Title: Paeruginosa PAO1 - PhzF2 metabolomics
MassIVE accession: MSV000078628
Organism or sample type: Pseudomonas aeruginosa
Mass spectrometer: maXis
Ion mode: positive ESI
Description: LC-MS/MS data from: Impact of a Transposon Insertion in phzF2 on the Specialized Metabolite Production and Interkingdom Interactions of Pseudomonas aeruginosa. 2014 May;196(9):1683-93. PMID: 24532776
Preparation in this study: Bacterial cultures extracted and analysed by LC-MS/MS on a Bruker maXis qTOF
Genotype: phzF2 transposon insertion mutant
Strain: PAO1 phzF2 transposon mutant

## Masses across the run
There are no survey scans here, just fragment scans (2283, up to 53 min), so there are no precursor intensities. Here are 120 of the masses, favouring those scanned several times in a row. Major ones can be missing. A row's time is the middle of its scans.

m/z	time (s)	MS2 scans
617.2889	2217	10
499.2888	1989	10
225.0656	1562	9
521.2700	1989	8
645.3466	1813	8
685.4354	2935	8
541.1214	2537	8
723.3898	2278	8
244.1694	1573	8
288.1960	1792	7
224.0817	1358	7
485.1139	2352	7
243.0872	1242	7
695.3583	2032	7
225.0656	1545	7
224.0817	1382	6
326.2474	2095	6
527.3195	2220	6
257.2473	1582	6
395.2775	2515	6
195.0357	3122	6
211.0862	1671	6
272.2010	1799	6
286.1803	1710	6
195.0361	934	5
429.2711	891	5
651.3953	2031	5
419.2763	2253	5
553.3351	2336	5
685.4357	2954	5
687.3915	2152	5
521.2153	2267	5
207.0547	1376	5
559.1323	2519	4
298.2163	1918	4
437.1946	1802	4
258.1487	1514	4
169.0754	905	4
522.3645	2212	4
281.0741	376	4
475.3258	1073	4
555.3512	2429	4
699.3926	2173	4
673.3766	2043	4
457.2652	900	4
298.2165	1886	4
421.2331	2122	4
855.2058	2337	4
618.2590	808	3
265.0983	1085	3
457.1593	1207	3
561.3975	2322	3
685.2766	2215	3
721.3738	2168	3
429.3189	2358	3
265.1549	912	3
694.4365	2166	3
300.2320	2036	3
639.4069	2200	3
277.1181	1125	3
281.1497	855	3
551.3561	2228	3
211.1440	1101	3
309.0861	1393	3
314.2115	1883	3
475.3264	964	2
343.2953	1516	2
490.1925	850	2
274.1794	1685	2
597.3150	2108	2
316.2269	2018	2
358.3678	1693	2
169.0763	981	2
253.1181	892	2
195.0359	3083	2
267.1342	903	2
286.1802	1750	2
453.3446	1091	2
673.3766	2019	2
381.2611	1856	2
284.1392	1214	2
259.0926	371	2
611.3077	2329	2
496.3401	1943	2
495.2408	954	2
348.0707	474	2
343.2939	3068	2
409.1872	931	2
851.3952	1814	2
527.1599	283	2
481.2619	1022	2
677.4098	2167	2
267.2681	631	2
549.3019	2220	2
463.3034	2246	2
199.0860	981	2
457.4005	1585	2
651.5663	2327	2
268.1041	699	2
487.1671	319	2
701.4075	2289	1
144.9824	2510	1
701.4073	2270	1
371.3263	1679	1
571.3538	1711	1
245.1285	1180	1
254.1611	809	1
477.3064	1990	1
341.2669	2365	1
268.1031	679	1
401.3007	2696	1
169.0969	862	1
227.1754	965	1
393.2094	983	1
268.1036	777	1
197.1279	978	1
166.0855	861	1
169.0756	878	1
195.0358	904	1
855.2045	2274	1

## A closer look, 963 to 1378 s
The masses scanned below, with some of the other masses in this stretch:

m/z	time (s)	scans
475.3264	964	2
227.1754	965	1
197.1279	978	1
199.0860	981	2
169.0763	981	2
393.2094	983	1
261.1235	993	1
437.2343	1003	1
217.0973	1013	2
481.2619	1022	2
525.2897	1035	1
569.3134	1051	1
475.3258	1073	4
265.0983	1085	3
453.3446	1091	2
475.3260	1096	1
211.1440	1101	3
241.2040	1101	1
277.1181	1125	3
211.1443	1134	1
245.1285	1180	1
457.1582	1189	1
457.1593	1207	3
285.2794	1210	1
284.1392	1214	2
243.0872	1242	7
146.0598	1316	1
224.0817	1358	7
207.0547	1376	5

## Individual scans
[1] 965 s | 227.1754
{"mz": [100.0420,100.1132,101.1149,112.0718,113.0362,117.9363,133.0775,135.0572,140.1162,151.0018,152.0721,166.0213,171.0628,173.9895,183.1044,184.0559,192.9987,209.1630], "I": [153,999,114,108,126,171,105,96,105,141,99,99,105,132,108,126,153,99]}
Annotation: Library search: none. Candidate ion formulas, none certain: C12H23N2O2+ 0.34.

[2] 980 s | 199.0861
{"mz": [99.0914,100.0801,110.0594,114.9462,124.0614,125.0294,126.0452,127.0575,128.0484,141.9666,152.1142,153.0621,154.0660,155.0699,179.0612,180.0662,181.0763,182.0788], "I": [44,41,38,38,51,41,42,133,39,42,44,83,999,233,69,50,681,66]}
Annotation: Ion formula probably C12H11N2O+. A better scan would help confirm this. Estimated probability 0.53.
Peaks:
181.0763 C12H9N2+ (H2O lost)
154.0660 C11H8N+ (CH3NO lost)

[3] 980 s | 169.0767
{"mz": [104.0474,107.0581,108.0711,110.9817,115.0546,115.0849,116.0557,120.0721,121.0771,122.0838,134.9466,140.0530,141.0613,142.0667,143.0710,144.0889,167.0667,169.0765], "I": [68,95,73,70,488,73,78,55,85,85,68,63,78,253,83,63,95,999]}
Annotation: C11H9N2+; most likely C11H8N2 as [M+H]+. No structure assigned.

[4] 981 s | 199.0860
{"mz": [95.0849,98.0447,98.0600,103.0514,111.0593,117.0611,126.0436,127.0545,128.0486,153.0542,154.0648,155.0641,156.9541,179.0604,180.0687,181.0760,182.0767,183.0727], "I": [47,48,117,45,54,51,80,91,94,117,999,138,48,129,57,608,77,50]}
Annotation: Ion formula probably C12H11N2O+. A better scan would help confirm this. Estimated probability 0.52.
Peaks:
181.0760 C12H9N2+ (H2O lost)
154.0648 C11H8N+ (CH3NO lost)
128.0486 C9H6N+ (C3H5NO lost)
127.0545 C10H7+ (C2H4N2O lost)

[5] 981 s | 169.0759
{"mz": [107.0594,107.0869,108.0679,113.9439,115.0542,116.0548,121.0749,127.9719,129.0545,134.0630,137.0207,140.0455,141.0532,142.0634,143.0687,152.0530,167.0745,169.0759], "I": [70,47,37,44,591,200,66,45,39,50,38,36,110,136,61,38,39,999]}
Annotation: Composition C11H9N2+; not identified further. A better scan would help confirm this.

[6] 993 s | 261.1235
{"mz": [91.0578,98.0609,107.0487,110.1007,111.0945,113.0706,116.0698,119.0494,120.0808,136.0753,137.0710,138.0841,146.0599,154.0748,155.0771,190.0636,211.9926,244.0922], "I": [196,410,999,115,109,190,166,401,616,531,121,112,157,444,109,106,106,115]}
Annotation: [M+H]+ of C14H16N2O3; a weak lead is cyclo(tyrosyl-prolyl), O=C1NC(Cc2ccc(O)cc2)C(=O)N2CCCC12 or something close to it. Estimated probability 0.58.
Peaks:
190.0636 C14H8N+
146.0599 C9H8NO+ (C5H9NO2 lost)
137.0710 C7H9N2O+ (C7H8O2 lost)
136.0753 C8H10NO+ (C6H7NO2 lost)
120.0808 C8H10N+ (C6H7NO3 lost)
119.0494 C8H7O+ (C6H10N2O2 lost)
116.0698 C5H10NO2+ (C9H7NO lost)
113.0706 C5H9N2O+ (C9H8O2 lost)
107.0487 C7H7O+ (C7H10N2O2 lost)
98.0609 C5H8NO+ (C9H9NO2 lost)

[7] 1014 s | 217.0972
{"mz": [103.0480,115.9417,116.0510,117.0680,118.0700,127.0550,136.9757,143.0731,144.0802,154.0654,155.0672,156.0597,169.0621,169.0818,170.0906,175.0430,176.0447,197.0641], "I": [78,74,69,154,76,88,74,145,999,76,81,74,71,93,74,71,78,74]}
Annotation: Ion formula probably C12H13N2O2+. Estimated probability 0.66.
Peaks:
154.0654 C11H8N+ (CH5NO2 lost)
144.0802 C10H10N+ (C2H3NO2 lost)
127.0550 C10H7+ (C2H6N2O2 lost)
116.0510 C8H6N+ (C4H7NO2 lost)

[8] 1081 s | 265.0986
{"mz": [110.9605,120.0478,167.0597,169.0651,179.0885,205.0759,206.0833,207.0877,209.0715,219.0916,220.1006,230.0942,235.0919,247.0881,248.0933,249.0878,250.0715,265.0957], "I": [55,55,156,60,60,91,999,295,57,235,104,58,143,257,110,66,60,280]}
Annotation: Tentatively Perlolyrine, OCc1ccc(-c2nccc3c2[nH]c2ccccc23)o1 (C16H12N2O2, [M+H]+). Estimated probability 0.69.
Peaks:
265.0957 C16H13N2O2+ precursor
247.0881 C16H11N2O+ (H2O lost)
219.0916 C15H11N2+ (CH2O2 lost)
209.0715 C13H9N2O+ (C3H4O lost)
205.0759 C14H9N2+ (C2H4O2 lost)
169.0651 C12H9O+ (C4H4N2O lost)
167.0597 C11H7N2+ (C5H6O2 lost)
Chance of each structure for C16H12N2O2 [M+H]+:
Perlolyrine, OCc1ccc(-c2nccc3c2[nH]c2ccccc23)o1 (0.69)
none of these (0.31)

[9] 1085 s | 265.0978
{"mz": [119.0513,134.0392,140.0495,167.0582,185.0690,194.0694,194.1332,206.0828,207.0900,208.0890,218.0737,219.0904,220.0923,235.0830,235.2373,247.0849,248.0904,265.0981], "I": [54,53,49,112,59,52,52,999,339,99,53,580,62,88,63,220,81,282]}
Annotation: Likely Perlolyrine, OCc1ccc(-c2nccc3c2[nH]c2ccccc23)o1 (C16H12N2O2, [M+H]+). Estimated probability 0.70.
Peaks:
265.0981 C16H13N2O2+ precursor
247.0849 C16H11N2O+ (H2O lost)
219.0904 C15H11N2+ (CH2O2 lost)
207.0900 C14H11N2+ (C2H2O2 lost)
140.0495 C10H6N+ (C6H7NO2 lost)
Chance of each structure for C16H12N2O2 [M+H]+:
Perlolyrine, OCc1ccc(-c2nccc3c2[nH]c2ccccc23)o1 (0.70)
none of these (0.30)

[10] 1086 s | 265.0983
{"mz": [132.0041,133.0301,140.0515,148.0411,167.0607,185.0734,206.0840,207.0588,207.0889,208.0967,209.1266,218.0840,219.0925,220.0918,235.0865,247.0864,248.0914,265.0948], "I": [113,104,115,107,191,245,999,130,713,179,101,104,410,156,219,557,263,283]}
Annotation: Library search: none. No formula scored well. Neutral losses: H2O to 247.0864, CH2O to 235.0865, CH2O2 to 219.0925.

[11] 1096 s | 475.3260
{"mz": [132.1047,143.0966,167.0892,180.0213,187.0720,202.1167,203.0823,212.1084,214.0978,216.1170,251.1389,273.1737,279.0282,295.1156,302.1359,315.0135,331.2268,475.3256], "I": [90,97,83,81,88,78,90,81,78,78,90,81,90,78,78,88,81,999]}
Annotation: C24H44N4NaO4+; most likely C24H44N4O4 as [M+Na]+. No structure assigned. Another ion of the same compound would help confirm this. Estimated probability 0.73.
Peaks:
475.3256 C24H44N4NaO4+ precursor
302.1359 C15H21NNaO4+ (C9H23N3 lost)
214.0978 C12H12N3O+
212.1084 C14H14NO+
202.1167 C6H17N3NaO3+
167.0892 C5H12N4NaO+

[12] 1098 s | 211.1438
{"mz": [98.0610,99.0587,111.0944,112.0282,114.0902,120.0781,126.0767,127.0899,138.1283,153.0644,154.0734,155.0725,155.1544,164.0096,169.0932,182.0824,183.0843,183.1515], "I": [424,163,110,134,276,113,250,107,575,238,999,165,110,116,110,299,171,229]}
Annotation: [M+H]+ of C11H18N2O2; a weak lead is Cyclo(proline-leucine), CC(C)CC1NC(=O)C2CCCN2C1=O or something close to it. Estimated probability 0.58.
Peaks:
155.1544 C9H19N2+ (C2O2 lost)
153.0644 C7H9N2O2+ (C4H10 lost)
138.1283 C9H16N+ (C2H3NO2 lost)
114.0902 C6H12NO+ (C5H7NO lost)
98.0610 C5H8NO+ (C6H11NO lost)

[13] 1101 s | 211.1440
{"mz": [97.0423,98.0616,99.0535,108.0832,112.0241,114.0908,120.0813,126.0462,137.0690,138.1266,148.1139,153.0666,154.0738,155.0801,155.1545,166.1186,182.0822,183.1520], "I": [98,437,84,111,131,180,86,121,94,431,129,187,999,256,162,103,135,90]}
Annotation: [M+H]+ of C11H18N2O2; a weak lead is Cyclo(proline-leucine), CC(C)CC1NC(=O)C2CCCN2C1=O or something close to it. Estimated probability 0.66. Class: Carboxylic acids and derivatives.
Peaks:
155.1545 C9H19N2+ (C2O2 lost)
153.0666 C7H9N2O2+ (C4H10 lost)
138.1266 C9H16N+ (C2H3NO2 lost)
120.0813 C8H10N+ (C3H9NO2 lost)
114.0908 C6H12NO+ (C5H7NO lost)
98.0616 C5H8NO+ (C6H11NO lost)

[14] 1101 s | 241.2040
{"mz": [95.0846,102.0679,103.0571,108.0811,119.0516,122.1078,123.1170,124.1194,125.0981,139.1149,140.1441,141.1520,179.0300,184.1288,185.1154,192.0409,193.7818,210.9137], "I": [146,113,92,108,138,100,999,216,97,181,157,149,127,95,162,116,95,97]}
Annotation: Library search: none. No formula scored well.

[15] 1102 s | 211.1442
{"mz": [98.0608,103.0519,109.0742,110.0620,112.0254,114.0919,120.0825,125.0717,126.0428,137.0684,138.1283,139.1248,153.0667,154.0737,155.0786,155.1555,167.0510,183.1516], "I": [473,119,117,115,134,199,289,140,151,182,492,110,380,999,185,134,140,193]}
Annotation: [M+H]+ of C11H18N2O2; a weak lead is Cyclo(proline-leucine), CC(C)CC1NC(=O)C2CCCN2C1=O or something close to it. Estimated probability 0.58.
Peaks:
155.1555 C9H19N2+ (C2O2 lost)
153.0667 C7H9N2O2+ (C4H10 lost)
138.1283 C9H16N+ (C2H3NO2 lost)
125.0717 C6H9N2O+ (C5H10O lost)
114.0919 C6H12NO+ (C5H7NO lost)
98.0608 C5H8NO+ (C6H11NO lost)

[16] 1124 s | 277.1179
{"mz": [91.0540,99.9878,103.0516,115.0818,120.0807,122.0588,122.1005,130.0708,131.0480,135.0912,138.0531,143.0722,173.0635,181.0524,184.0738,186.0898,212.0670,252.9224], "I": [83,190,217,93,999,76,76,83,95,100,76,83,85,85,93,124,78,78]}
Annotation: Ion formula probably C14H17N2O4+. A better scan would help confirm this. Estimated probability 0.55.
Peaks:
186.0898 C12H12NO+ (C2H5NO3 lost)
135.0912 C8H11N2+ (C6H6O4 lost)
131.0480 C9H7O+ (C5H10N2O3 lost)
122.0588 C7H8NO+ (C7H9NO3 lost)
120.0807 C8H10N+ (C6H7NO4 lost)
103.0516 C3H7N2O2+ (C11H10O2 lost)
91.0540 C7H7+ (C7H10N2O4 lost)

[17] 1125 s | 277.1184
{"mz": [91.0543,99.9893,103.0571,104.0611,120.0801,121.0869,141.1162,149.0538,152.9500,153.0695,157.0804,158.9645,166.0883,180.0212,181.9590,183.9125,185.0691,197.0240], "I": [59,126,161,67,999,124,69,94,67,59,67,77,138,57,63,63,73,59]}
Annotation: Ion formula probably C14H17N2O4+. A better scan would help confirm this. Estimated probability 0.69.
Peaks:
153.0695 C12H9+ (C2H8N2O4 lost)
120.0801 C8H10N+ (C6H7NO4 lost)
91.0543 C7H7+ (C7H10N2O4 lost)

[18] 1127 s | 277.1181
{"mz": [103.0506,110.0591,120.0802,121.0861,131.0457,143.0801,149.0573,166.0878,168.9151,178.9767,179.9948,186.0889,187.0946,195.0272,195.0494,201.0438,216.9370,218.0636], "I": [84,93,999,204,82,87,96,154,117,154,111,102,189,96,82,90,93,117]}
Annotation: Ion formula probably C14H17N2O4+. A better scan would help confirm this. Estimated probability 0.64.
Peaks:
166.0878 C9H12NO2+ (C5H5NO2 lost)
149.0573 C4H9N2O4+ (C10H8 lost)
143.0801 C6H11N2O2+ (C8H6O2 lost)
131.0457 C4H7N2O3+ (C10H10O lost)
120.0802 C8H10N+ (C6H7NO4 lost)
110.0591 C6H8NO+ (C8H9NO3 lost)
103.0506 C3H7N2O2+ (C11H10O2 lost)

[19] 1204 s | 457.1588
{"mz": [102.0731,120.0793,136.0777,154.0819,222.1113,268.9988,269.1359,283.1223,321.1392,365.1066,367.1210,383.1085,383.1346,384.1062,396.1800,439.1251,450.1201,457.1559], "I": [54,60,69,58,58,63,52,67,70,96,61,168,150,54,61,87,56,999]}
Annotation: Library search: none. Candidate ion formulas, none certain: C22H30KN2O4S+ 0.80. Top candidate: [M+K]+ of C22H30N2O4S. Under C22H30KN2O4S+: fragment formulas: 383.1346 C19H24KN2O4+, 383.1085 C20H24KO3S+, 365.1066 C19H22KN2OS+, 222.1113 C12H16NO3+, 136.0777 C5H14NOS+, 120.0793 C8H10N+.

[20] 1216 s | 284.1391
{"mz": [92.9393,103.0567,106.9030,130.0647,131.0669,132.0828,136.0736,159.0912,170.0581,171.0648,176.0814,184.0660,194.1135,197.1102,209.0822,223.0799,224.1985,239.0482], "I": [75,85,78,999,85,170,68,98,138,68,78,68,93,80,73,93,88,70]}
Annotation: [M+H]+ of C16H17N3O2; a weak lead is cyclo(L-Trp-L-Pro), O=C1NC(Cc2c[nH]c3ccccc23)C(=O)N2CCCC12 or something close to it. Estimated probability 0.58. Class: Indoles and derivatives.
Peaks:
176.0814 C9H10N3O+ (C7H8O lost)
159.0912 C10H11N2+ (C6H7NO2 lost)
130.0647 C9H8N+ (C7H10N2O2 lost)
Chance of each structure for C16H17N3O2 [M+H]+:
cyclo(L-Trp-L-Pro), O=C1NC(Cc2c[nH]c3ccccc23)C(=O)N2CCCC12 (0.38)
none of these (0.62)

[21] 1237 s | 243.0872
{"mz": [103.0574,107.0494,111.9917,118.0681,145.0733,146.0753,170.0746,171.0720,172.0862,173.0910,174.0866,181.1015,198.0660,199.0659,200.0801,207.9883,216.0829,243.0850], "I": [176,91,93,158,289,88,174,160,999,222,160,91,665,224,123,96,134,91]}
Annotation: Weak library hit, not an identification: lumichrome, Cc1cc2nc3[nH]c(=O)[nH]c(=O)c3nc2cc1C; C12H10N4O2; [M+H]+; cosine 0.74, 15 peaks. No formula scored well. Neutral losses: HNCO to 200.0801, CH3NO to 198.0660.

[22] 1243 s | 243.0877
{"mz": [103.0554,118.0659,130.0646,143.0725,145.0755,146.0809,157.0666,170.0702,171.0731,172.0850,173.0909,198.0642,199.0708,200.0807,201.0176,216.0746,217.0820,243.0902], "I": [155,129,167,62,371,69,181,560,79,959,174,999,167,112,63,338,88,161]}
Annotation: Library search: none. No formula scored well. Neutral losses: HCN to 216.0746, HNCO to 200.0807, CH3NO to 198.0642.

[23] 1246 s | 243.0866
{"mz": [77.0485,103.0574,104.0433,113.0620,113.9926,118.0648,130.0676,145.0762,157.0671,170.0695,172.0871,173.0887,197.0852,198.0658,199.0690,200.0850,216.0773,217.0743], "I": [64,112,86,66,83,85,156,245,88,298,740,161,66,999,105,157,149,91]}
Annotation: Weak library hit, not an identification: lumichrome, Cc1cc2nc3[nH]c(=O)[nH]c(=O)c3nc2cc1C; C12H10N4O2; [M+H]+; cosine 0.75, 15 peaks. No formula scored well.

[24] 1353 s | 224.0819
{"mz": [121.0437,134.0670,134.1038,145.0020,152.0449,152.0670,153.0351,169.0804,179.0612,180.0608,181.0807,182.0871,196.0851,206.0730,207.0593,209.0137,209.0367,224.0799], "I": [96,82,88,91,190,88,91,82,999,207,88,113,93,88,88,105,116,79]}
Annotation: C13H10N3O+; most likely C13H9N3O as [M+H]+. No structure assigned. Estimated probability 0.76.
Peaks:
224.0799 C13H10N3O+ precursor
206.0730 C13H8N3+ (H2O lost)
196.0851 C12H10N3+ (CO lost)
179.0612 C12H7N2+ (CH3NO lost)
Chance of each structure for C13H9N3O [M+H]+:
phenazine-1-carboxamide, NC(=O)c1cccc2nc3ccccc3nc12 (0.45)
none of these (0.55)

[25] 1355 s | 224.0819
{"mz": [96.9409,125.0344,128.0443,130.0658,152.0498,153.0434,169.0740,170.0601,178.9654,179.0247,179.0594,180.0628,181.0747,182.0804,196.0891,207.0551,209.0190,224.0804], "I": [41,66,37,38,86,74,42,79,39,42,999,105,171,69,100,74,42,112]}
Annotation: Likely phenazine-1-carboxamide, NC(=O)c1cccc2nc3ccccc3nc12 (C13H9N3O, [M+H]+). Estimated probability 0.88. Class: Diazanaphthalenes.
Peaks:
224.0804 C13H10N3O+ precursor
207.0551 C13H7N2O+ (NH3 lost)
181.0747 C12H9N2+ (HNCO lost)
179.0594 C12H7N2+ (CH3NO lost)
170.0601 C11H8NO+ (C2H2N2 lost)
152.0498 C11H6N+ (C2H4N2O lost)
Chance of each structure for C13H9N3O [M+H]+:
phenazine-1-carboxamide, NC(=O)c1cccc2nc3ccccc3nc12 (0.88)
none of these (0.12)

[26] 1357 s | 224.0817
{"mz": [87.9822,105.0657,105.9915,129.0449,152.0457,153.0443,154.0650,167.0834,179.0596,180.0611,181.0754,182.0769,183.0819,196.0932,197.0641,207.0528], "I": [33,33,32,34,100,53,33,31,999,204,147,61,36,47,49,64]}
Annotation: C13H10N3O+; most likely C13H9N3O as [M+H]+. No structure assigned. A better scan would help confirm this. Estimated probability 0.70.
Peaks:
181.0754 C12H9N2+ (HNCO lost)
179.0596 C12H7N2+ (CH3NO lost)
Chance of each structure for C13H9N3O [M+H]+:
phenazine-1-carboxamide, NC(=O)c1cccc2nc3ccccc3nc12 (0.28)
none of these (0.72)

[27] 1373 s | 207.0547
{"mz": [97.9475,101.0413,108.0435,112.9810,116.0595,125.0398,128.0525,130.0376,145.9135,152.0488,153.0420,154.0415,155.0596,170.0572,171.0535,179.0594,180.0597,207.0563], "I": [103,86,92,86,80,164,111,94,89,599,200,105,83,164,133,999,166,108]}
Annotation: Composition C13H7N2O+; not identified further. A better scan would help confirm this. Estimated probability 0.97.
Peaks:
207.0563 C13H7N2O+ precursor
179.0594 C12H7N2+ (CO lost)
152.0488 C11H6N+ (C2HNO lost)

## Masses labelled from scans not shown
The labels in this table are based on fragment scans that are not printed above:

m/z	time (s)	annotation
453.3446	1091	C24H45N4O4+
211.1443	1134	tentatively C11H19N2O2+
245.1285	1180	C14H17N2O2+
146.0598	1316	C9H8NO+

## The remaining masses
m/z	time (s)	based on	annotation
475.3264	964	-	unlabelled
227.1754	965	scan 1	unlabelled
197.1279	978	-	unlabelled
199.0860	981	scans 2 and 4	tentatively C12H11N2O+
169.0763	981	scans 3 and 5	probably C11H8N2 [M+H]+
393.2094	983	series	likely an ethoxylated polymer, in a series with steps of C2H4O
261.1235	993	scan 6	tentatively cyclo(tyrosyl-prolyl) or an isomer, C14H16N2O3 [M+H]+
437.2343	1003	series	likely an ethoxylated polymer, in a series with steps of C2H4O
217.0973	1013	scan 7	tentatively C12H13N2O2+
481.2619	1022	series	likely an ethoxylated polymer, in a series with steps of C2H4O
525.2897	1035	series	likely an ethoxylated polymer, in a series with steps of C2H4O
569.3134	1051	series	likely an ethoxylated polymer, in a series with steps of C2H4O
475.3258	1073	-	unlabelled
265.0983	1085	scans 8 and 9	likely Perlolyrine, C16H12N2O2 [M+H]+
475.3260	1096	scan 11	probably C24H44N4O4 [M+Na]+
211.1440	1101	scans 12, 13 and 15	tentatively Cyclo(proline-leucine) or an isomer, C11H18N2O2 [M+H]+
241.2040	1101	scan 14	unlabelled
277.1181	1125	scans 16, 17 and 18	tentatively C14H17N2O4+
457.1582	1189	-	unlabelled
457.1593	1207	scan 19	unlabelled
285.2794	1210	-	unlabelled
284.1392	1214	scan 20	tentatively cyclo(L-Trp-L-Pro) or an isomer, C16H17N3O2 [M+H]+
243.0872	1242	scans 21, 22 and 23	unlabelled
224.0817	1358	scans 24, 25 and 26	likely phenazine-1-carboxamide, C13H9N3O [M+H]+
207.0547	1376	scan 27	probably C13H7N2O+